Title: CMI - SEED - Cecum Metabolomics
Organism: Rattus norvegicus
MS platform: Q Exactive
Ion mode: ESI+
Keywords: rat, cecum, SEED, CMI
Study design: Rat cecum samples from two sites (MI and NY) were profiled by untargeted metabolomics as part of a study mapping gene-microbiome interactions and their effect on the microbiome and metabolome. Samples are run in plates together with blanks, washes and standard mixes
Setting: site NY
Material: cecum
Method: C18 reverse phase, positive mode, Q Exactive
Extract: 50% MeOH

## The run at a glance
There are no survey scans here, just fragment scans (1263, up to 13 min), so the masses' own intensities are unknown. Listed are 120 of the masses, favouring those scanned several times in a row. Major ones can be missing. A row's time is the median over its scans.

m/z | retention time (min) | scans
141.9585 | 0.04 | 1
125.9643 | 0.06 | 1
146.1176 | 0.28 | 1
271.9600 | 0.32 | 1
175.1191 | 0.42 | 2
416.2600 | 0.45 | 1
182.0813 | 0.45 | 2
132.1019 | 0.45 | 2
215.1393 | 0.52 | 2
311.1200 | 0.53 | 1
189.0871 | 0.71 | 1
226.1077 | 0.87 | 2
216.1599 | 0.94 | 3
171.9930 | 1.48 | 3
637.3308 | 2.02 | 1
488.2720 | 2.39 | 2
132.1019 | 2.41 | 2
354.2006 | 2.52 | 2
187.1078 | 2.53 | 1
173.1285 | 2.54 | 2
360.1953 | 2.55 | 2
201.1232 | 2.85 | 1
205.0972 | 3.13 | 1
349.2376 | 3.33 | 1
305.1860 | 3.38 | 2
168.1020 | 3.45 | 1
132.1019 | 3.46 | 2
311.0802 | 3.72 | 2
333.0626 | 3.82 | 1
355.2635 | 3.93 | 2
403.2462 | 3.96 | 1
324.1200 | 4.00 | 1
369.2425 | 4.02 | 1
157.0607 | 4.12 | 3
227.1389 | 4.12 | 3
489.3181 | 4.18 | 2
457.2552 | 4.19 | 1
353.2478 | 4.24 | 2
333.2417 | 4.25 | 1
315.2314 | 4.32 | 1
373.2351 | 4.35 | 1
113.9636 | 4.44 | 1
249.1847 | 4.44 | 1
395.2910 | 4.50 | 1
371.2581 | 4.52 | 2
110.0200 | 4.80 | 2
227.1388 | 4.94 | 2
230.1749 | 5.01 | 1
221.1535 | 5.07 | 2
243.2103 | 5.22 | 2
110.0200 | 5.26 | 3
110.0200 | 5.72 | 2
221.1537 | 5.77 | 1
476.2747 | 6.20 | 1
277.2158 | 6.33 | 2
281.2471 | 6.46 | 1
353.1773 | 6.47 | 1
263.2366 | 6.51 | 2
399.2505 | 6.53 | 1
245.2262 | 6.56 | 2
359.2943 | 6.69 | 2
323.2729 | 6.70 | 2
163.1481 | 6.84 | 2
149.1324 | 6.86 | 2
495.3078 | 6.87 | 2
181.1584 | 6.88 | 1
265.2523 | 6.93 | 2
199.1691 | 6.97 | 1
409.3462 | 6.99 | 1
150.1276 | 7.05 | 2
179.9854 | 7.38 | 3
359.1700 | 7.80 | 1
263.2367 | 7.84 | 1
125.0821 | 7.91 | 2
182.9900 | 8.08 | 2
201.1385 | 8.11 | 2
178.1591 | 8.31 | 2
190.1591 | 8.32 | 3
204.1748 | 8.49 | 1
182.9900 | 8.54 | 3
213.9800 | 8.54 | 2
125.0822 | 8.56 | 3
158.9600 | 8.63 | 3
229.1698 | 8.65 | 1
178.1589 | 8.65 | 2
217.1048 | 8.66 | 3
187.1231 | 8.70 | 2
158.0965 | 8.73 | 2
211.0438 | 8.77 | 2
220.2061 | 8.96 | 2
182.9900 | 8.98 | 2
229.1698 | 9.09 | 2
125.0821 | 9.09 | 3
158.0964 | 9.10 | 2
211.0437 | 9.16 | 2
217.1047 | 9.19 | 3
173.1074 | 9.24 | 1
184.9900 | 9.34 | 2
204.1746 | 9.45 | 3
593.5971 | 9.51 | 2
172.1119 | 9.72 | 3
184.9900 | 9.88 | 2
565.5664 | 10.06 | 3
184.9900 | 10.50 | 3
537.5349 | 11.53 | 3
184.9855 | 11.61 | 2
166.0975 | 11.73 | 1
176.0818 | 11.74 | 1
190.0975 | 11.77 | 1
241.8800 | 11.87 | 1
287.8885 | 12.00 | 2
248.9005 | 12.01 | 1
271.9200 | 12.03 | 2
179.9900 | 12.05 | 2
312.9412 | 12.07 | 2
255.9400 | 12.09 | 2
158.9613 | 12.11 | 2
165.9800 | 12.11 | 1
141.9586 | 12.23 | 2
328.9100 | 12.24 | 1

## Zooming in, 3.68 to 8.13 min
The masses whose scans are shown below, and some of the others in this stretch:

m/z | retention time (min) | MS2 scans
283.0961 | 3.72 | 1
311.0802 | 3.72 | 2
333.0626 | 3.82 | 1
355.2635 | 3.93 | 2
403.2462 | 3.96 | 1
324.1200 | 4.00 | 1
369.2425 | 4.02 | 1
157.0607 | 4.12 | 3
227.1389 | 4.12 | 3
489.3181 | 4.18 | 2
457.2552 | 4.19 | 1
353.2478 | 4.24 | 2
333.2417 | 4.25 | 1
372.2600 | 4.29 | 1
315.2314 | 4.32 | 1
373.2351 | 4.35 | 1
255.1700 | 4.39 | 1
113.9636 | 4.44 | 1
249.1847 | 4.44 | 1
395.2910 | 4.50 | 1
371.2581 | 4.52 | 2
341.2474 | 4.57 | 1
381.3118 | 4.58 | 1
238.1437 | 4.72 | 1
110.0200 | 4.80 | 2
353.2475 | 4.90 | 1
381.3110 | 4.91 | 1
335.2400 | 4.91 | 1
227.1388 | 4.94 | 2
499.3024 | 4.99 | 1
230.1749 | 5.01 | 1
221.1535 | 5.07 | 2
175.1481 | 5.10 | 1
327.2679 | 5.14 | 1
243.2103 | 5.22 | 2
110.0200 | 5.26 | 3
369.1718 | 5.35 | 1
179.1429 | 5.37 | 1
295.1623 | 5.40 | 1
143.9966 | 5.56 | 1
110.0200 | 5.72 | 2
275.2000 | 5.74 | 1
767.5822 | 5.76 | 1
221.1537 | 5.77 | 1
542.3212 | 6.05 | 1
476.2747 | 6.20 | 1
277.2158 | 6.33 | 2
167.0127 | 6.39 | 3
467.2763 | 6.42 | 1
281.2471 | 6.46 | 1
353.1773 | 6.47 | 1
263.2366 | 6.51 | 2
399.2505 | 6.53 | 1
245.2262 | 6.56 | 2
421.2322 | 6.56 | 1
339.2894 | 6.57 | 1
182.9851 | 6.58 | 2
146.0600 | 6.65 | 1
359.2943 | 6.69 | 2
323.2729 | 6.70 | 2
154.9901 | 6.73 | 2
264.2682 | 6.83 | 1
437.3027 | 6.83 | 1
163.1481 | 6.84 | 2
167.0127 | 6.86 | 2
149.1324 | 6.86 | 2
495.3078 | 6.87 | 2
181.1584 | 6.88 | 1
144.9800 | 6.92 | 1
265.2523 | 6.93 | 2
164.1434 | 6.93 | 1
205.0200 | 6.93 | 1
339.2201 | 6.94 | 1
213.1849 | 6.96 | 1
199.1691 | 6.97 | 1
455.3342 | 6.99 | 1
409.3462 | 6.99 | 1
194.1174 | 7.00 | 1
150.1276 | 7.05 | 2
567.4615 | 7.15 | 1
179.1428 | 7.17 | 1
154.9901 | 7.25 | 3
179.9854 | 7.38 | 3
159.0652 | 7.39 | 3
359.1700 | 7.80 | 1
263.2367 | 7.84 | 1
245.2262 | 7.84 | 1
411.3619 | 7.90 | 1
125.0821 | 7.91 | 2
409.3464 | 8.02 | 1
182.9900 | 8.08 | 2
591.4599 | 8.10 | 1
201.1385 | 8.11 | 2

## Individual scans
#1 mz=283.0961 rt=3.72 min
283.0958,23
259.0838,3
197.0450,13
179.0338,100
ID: C17H15O4+; most likely C17H14O4 as [M+H]+. No structure assigned. Estimated probability 0.87.
Peak assignments: 179.0338 = C9H7O4+; 283.0958 = precursor

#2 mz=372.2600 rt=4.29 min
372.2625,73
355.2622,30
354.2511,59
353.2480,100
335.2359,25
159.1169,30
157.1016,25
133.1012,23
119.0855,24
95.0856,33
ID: Tentative composition C24H35O3+. The selected precursor is its M+1 isotope peak. Estimated probability 0.64.

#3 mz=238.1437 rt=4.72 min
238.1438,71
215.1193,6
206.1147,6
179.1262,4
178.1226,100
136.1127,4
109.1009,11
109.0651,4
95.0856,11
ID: C13H20NO3+; most likely C13H19NO3 as [M+H]+. No structure assigned. Estimated probability 0.83.
Peak assignments: 95.0856 = C7H11+; 109.1009 = C8H13+; 136.1127 = C9H14N+; 178.1226 = C11H16NO+ loss of C2H4O2; 238.1438 = precursor

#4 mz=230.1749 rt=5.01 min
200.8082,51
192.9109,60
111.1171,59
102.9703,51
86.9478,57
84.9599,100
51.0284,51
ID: Tentative composition C12H24NO3+.

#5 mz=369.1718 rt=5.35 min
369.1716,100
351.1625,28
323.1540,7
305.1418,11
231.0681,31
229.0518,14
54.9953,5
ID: Best formula C20H21FN4O2 as [M+H]+; not identified further.
Peak assignments: 229.0518 = C11H6FN4O+; 231.0681 = C11H8FN4O+; 305.1418 = C15H18FN4O2+ loss of C5H4; 351.1625 = C20H20FN4O+ loss of H2O; 369.1716 = precursor

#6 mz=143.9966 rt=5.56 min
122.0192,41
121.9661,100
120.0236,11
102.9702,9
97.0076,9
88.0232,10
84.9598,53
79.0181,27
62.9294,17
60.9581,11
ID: Small ions: 79.0181 C5H3O+.

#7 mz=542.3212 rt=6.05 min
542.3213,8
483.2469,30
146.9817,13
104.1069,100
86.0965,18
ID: C26H50NNaO7P+; most likely C26H50NO7P as [M+Na]+. No structure assigned. Estimated probability 0.99. Likely class: Glycerophospholipids.
Peak assignments: 86.0965 = C5H12N+; 104.1069 = C5H14NO+; 146.9817 = C2H5NaO4P+; 483.2469 = C23H41NaO7P+ loss of C3H9N; 542.3213 = precursor

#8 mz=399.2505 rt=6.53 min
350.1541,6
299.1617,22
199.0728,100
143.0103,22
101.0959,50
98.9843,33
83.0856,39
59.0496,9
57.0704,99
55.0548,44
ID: Composition C18H40O7P+; not identified further. Estimated probability 1.00.
Peak assignments: 55.0548 = C4H7+; 57.0704 = C4H9+; 59.0496 = C3H7O+; 83.0856 = C6H11+; 98.9843 = H4O4P+; 101.0959 = C6H13O+; 143.0103 = C2H8O5P+; 199.0728 = C6H16O5P+; 299.1617 = C12H28O6P+

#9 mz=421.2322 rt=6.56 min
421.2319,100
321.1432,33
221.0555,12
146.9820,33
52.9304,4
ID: Tentatively Tri(butoxyethyl)phosphate, CCCCOCCOP(=O)(OCCOCCCC)OCCOCCCC (C18H39O7P, [M+Na]+). Estimated probability 0.58. Likely class: Organic phosphoric acids and derivatives.
Chance of each structure for C18H39O7P [M+Na]+: Tri(butoxyethyl)phosphate, CCCCOCCOP(=O)(OCCOCCCC)OCCOCCCC, p=67%; something else, p=33%
Peak assignments: 146.9820 = C2H5NaO4P+; 221.0555 = C6H15NaO5P+; 321.1432 = C12H27NaO6P+; 421.2319 = precursor

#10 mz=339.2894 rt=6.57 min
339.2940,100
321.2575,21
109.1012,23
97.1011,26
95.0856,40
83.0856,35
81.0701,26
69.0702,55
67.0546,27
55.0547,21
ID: C21H40O4, seen as [M+H-H2O]+: MG 18:1.
Peak assignments: 55.0547 = C4H7+; 67.0546 = C5H7+; 69.0702 = C5H9+; 81.0701 = C6H9+; 83.0856 = C6H11+; 95.0856 = C7H11+; 97.1011 = C7H13+; 109.1012 = C8H13+

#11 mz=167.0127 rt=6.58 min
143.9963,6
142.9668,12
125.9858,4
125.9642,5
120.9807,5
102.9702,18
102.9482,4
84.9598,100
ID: Likely inorganic or metal-containing ion. Estimated probability 0.80.

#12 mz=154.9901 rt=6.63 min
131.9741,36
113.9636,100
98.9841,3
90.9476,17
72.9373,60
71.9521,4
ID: Likely inorganic or metal-containing ion. Estimated probability 0.80.

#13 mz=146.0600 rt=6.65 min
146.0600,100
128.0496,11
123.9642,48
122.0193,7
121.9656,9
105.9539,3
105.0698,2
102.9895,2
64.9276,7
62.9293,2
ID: Tentative composition C9H8NO+.

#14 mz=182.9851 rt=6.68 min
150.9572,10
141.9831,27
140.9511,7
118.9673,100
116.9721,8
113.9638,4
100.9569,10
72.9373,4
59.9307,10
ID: Likely inorganic or metal-containing ion. Estimated probability 0.80.

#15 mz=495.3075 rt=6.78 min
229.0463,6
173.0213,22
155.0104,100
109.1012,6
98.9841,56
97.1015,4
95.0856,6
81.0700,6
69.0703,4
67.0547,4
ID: C24H48O8P+; most likely C24H47O8P as [M+H]+. No structure assigned. Estimated probability 0.99. Likely class: Glycerophospholipids.
Peak assignments: 67.0547 = C5H7+; 81.0700 = C6H9+; 95.0856 = C7H11+; 97.1015 = C7H13+; 98.9841 = H4O4P+; 109.1012 = C8H13+; 155.0104 = C3H8O5P+; 173.0213 = C3H10O6P+; 229.0463 = C6H14O7P+

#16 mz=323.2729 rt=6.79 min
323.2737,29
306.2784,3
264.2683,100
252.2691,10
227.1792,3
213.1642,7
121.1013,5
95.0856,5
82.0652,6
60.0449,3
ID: Composition C24H35+; not identified further. This scan alone may not settle the call. Much of the strong signal is not assigned to this ion.

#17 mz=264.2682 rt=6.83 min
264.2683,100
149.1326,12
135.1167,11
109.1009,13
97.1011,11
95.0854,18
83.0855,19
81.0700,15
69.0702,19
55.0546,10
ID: Composition C18H34N+; not identified further. Estimated probability 1.00.
Peak assignments: 55.0546 = C4H7+; 69.0702 = C5H9+; 81.0700 = C6H9+; 83.0855 = C6H11+; 95.0854 = C7H11+; 97.1011 = C7H13+; 109.1009 = C8H13+; 135.1167 = C10H15+; 149.1326 = C11H17+; 264.2683 = precursor

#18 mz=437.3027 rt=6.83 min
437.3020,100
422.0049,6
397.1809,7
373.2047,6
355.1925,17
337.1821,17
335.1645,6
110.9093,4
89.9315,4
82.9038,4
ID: Composition C27H42NaO3+; not identified further. Another ion of the same compound would help confirm this.

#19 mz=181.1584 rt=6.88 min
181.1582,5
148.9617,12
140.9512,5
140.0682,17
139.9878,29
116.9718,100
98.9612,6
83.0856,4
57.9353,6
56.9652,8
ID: Composition C12H21O+; not identified further. Much of the strong signal is not assigned to this ion.

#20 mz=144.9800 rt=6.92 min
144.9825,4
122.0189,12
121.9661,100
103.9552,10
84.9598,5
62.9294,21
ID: Likely inorganic or metal-containing ion. Estimated probability 0.80.

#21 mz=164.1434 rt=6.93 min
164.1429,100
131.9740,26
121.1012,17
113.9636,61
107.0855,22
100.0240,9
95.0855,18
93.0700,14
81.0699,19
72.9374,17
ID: Likely inorganic or metal-containing ion. This scan alone may not settle the call. Estimated probability 0.78.

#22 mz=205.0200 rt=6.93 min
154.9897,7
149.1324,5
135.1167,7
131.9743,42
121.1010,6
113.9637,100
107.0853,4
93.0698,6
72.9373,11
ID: Likely inorganic or metal-containing ion. Estimated probability 0.80.

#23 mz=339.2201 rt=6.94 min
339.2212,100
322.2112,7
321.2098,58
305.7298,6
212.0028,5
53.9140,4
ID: Tentative formulas, best first: C19H32ClN2O+ 0.10. Mass differences fit H2O to 321.2098.

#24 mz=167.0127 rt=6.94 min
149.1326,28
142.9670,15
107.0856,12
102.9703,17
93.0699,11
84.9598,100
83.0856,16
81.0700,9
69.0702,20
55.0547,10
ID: Reads as calcium adduct ion (CaC5H7N2O2+). Estimated probability 0.52.

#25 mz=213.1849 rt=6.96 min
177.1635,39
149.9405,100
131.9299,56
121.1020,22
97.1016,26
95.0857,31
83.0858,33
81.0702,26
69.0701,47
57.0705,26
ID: Composition C13H25O2+; not identified further. Estimated probability 1.00.
Peak assignments: 57.0705 = C4H9+; 69.0701 = C5H9+; 81.0702 = C6H9+; 83.0858 = C6H11+; 95.0857 = C7H11+; 97.1016 = C7H13+; 177.1635 = C13H21+ loss of 2 H2O

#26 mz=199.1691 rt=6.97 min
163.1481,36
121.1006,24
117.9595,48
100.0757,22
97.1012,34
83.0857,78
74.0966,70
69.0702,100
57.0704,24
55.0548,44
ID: Tentatively 5-Dodecanolide, CCCCCCCC1CCCC(=O)O1 or a related isomer (C12H22O2, [M+H]+). Estimated probability 0.68.
Chance of each structure for C12H22O2 [M+H]+: 5-Dodecanolide, CCCCCCCC1CCCC(=O)O1, p=28%; gamma-Dodecalactone, CCCCCCCCC1CCC(=O)O1, p=8%; 5-heptyl-3-methyloxolan-2-one, CCCCCCCC1CC(C)C(=O)O1, p=5%; 7-Hexyloxepan-2-one, CCCCCCC1CCCCC(=O)O1, p=5%; something else, p=54%
Peak assignments: 55.0548 = C4H7+; 57.0704 = C4H9+; 69.0702 = C5H9+; 83.0857 = C6H11+; 97.1012 = C7H13+; 121.1006 = C9H13+; 163.1481 = C12H19+ loss of 2 H2O

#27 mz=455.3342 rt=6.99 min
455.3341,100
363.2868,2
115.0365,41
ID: Tentative composition C24H48NaO6+. Estimated probability 0.88.
Peak assignments: 115.0365 = C3H8NaO3+; 363.2868 = C21H40NaO3+ loss of C3H8O3; 455.3341 = precursor

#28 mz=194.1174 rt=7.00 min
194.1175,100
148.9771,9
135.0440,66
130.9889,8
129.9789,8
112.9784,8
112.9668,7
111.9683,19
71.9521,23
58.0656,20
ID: C11H16NO2+; most likely C11H16NO2 as [M]+. No structure assigned. Estimated probability 0.80.
Chance of each structure for C11H16NO2 [M]+: (4-carboxyphenyl)methyl-trimethylazanium, C[N+](C)(C)Cc1ccc(C(=O)O)cc1, p=48%; (3-carboxyphenyl)methyl-trimethylazanium, C[N+](C)(C)Cc1cccc(C(=O)O)c1, p=3%; something else, p=49%
Peak assignments: 58.0656 = C3H8N+; 135.0440 = C8H7O2+ loss of C3H9N; 194.1175 = precursor

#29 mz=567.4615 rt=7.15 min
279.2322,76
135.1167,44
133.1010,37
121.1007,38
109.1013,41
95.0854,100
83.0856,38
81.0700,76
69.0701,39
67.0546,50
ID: Tentative composition C34H63O6+. Estimated probability 0.53.
Peak assignments: 67.0546 = C5H7+; 69.0701 = C5H9+; 81.0700 = C6H9+; 83.0856 = C6H11+; 95.0854 = C7H11+; 109.1013 = C8H13+; 121.1007 = C9H13+; 133.1010 = C10H13+; 135.1167 = C10H15+; 279.2322 = C18H31O2+

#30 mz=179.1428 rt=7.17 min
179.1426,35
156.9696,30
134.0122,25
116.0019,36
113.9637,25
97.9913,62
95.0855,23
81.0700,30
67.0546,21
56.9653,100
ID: Tentative composition C12H19O+. Much of the strong signal is not assigned to this ion.

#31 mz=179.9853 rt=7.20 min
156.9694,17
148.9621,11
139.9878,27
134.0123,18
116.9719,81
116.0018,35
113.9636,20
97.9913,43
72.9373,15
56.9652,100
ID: Likely inorganic or metal-containing ion. Estimated probability 0.80.

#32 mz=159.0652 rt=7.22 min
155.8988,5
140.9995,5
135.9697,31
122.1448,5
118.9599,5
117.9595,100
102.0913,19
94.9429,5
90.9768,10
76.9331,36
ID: Likely inorganic or metal-containing ion. Estimated probability 0.80.

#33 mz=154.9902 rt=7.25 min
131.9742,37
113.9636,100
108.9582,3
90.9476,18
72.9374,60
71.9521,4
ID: Likely inorganic or metal-containing ion. Estimated probability 0.80.

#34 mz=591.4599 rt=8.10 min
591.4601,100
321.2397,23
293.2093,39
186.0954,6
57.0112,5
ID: Tentative composition C34H64NaO6+. Estimated probability 0.86.
Chance of each structure for C34H64O6 [M+Na]+: 4,7-di(nonanoyloxy)heptyl nonanoate, CCCCCCCCC(=O)OCCCC(CCCOC(=O)CCCCCCCC)OC(=O)CCCCCCCC, p=22%; something else, p=78%
Peak assignments: 293.2093 = C16H30NaO3+; 321.2397 = C18H34NaO3+; 591.4601 = precursor

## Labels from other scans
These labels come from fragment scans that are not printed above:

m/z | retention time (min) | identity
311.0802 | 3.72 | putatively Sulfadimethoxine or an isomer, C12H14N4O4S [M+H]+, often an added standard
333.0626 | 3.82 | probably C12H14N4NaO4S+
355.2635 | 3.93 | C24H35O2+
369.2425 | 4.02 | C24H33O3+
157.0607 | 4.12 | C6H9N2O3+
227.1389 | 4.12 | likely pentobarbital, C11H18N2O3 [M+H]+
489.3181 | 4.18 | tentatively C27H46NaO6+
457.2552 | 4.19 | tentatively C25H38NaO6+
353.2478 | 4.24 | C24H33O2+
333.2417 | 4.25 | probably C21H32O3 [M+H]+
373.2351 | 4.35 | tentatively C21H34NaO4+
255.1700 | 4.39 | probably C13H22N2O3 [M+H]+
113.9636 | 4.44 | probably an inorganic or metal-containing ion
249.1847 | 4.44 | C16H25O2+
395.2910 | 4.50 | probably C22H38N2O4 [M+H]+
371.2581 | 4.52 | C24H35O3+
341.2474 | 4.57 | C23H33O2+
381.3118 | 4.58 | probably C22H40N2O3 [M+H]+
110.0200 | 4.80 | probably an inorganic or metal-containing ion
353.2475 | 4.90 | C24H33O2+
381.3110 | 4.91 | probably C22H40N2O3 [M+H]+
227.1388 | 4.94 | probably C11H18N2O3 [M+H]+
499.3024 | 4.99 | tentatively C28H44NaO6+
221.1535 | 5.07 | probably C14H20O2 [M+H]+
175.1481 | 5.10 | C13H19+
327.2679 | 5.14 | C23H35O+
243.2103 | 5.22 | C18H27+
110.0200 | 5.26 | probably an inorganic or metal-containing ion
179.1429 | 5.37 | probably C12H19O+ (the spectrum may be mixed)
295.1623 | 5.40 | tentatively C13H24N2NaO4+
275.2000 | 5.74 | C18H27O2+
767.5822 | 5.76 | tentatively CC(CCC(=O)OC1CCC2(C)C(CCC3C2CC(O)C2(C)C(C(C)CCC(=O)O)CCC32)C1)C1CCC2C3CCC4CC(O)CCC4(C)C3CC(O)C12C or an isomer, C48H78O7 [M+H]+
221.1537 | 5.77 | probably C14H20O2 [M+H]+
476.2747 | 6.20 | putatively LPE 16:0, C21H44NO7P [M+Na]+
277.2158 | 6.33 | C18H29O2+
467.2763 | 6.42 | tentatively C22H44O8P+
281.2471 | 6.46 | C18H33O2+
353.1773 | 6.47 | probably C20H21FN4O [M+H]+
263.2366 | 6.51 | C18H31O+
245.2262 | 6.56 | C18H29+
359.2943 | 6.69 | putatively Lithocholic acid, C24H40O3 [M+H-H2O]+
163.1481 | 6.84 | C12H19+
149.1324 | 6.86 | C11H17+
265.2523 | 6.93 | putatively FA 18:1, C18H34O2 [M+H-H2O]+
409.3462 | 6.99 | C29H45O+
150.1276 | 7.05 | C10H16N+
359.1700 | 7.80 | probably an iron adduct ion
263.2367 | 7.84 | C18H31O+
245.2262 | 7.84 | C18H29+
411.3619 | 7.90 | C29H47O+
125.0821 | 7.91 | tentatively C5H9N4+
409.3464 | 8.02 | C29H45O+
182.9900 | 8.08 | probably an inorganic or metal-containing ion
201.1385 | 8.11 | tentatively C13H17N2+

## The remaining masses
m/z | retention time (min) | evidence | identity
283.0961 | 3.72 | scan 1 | probably C17H14O4 [M+H]+
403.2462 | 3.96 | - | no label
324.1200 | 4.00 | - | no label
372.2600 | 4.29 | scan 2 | perhaps an isotope peak of C24H35O3+
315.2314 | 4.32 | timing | probably [M+H-H2O]+ of the molecule that gives 333.2417 (C21H32O3)
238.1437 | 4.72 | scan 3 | probably C13H19NO3 [M+H]+
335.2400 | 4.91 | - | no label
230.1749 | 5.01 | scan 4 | tentatively C12H24NO3+
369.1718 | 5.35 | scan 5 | probably C20H21FN4O2 [M+H]+
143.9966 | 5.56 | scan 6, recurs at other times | no label (perhaps background, or a peak's tail)
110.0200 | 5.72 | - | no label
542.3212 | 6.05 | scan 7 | probably C26H50NO7P [M+Na]+
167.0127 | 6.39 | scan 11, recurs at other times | probably an inorganic or metal-containing ion (perhaps background, or a peak's tail)
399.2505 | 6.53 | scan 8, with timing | probably [M+H]+ of the molecule that gives 421.2322 (tentatively Tri(butoxyethyl)phosphate), usually a lab contaminant
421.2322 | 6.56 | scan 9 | tentatively Tri(butoxyethyl)phosphate, C18H39O7P [M+Na]+, usually a lab contaminant
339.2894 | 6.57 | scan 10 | putatively MG 18:1, C21H40O4 [M+H-H2O]+
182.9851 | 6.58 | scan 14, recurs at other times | probably an inorganic or metal-containing ion (perhaps background, or a peak's tail)
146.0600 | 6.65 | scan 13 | tentatively C9H8NO+
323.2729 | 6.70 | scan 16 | probably C24H35+ (the spectrum may be mixed)
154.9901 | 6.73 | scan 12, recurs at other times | probably an inorganic or metal-containing ion (perhaps background, or a peak's tail)
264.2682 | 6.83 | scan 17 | C18H34N+
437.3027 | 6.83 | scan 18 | probably C27H42NaO3+
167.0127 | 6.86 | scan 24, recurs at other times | probably a calcium adduct ion (perhaps background, or a peak's tail)
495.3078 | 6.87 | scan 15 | probably C24H47O8P [M+H]+
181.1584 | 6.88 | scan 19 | probably C12H21O+ (the spectrum may be mixed)
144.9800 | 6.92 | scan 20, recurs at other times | probably an inorganic or metal-containing ion (perhaps background, or a peak's tail)
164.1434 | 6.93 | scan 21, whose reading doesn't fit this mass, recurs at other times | no label (perhaps background, or a peak's tail)
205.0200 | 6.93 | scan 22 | probably an inorganic or metal-containing ion
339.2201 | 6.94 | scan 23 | no label
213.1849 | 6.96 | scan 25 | C13H25O2+
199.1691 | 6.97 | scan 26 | tentatively 5-Dodecanolide or an isomer, C12H22O2 [M+H]+
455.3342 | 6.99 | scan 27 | tentatively C24H48NaO6+
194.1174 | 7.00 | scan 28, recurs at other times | probably C11H16NO2 [M]+ (perhaps background, or a peak's tail)
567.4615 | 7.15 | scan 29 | tentatively C34H63O6+
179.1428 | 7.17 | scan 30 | tentatively C12H19O+ (the spectrum may be mixed)
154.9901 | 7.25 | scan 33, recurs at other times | probably an inorganic or metal-containing ion (perhaps background, or a peak's tail)
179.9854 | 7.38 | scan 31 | probably an inorganic or metal-containing ion
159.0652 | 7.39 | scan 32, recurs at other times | probably an inorganic or metal-containing ion (perhaps background, or a peak's tail)
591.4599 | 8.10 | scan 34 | tentatively C34H64NaO6+

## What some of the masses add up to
- At 4.25 min, 2 masses probably come from one molecule, C21H32O3: 333.2417 [M+H]+ and 315.2314 [M+H-H2O]+.
- At 6.56 min, 2 masses probably come from one molecule, tentatively Tri(butoxyethyl)phosphate (C18H39O7P), usually a lab contaminant: 421.2322 [M+Na]+ and 399.2505 [M+H]+.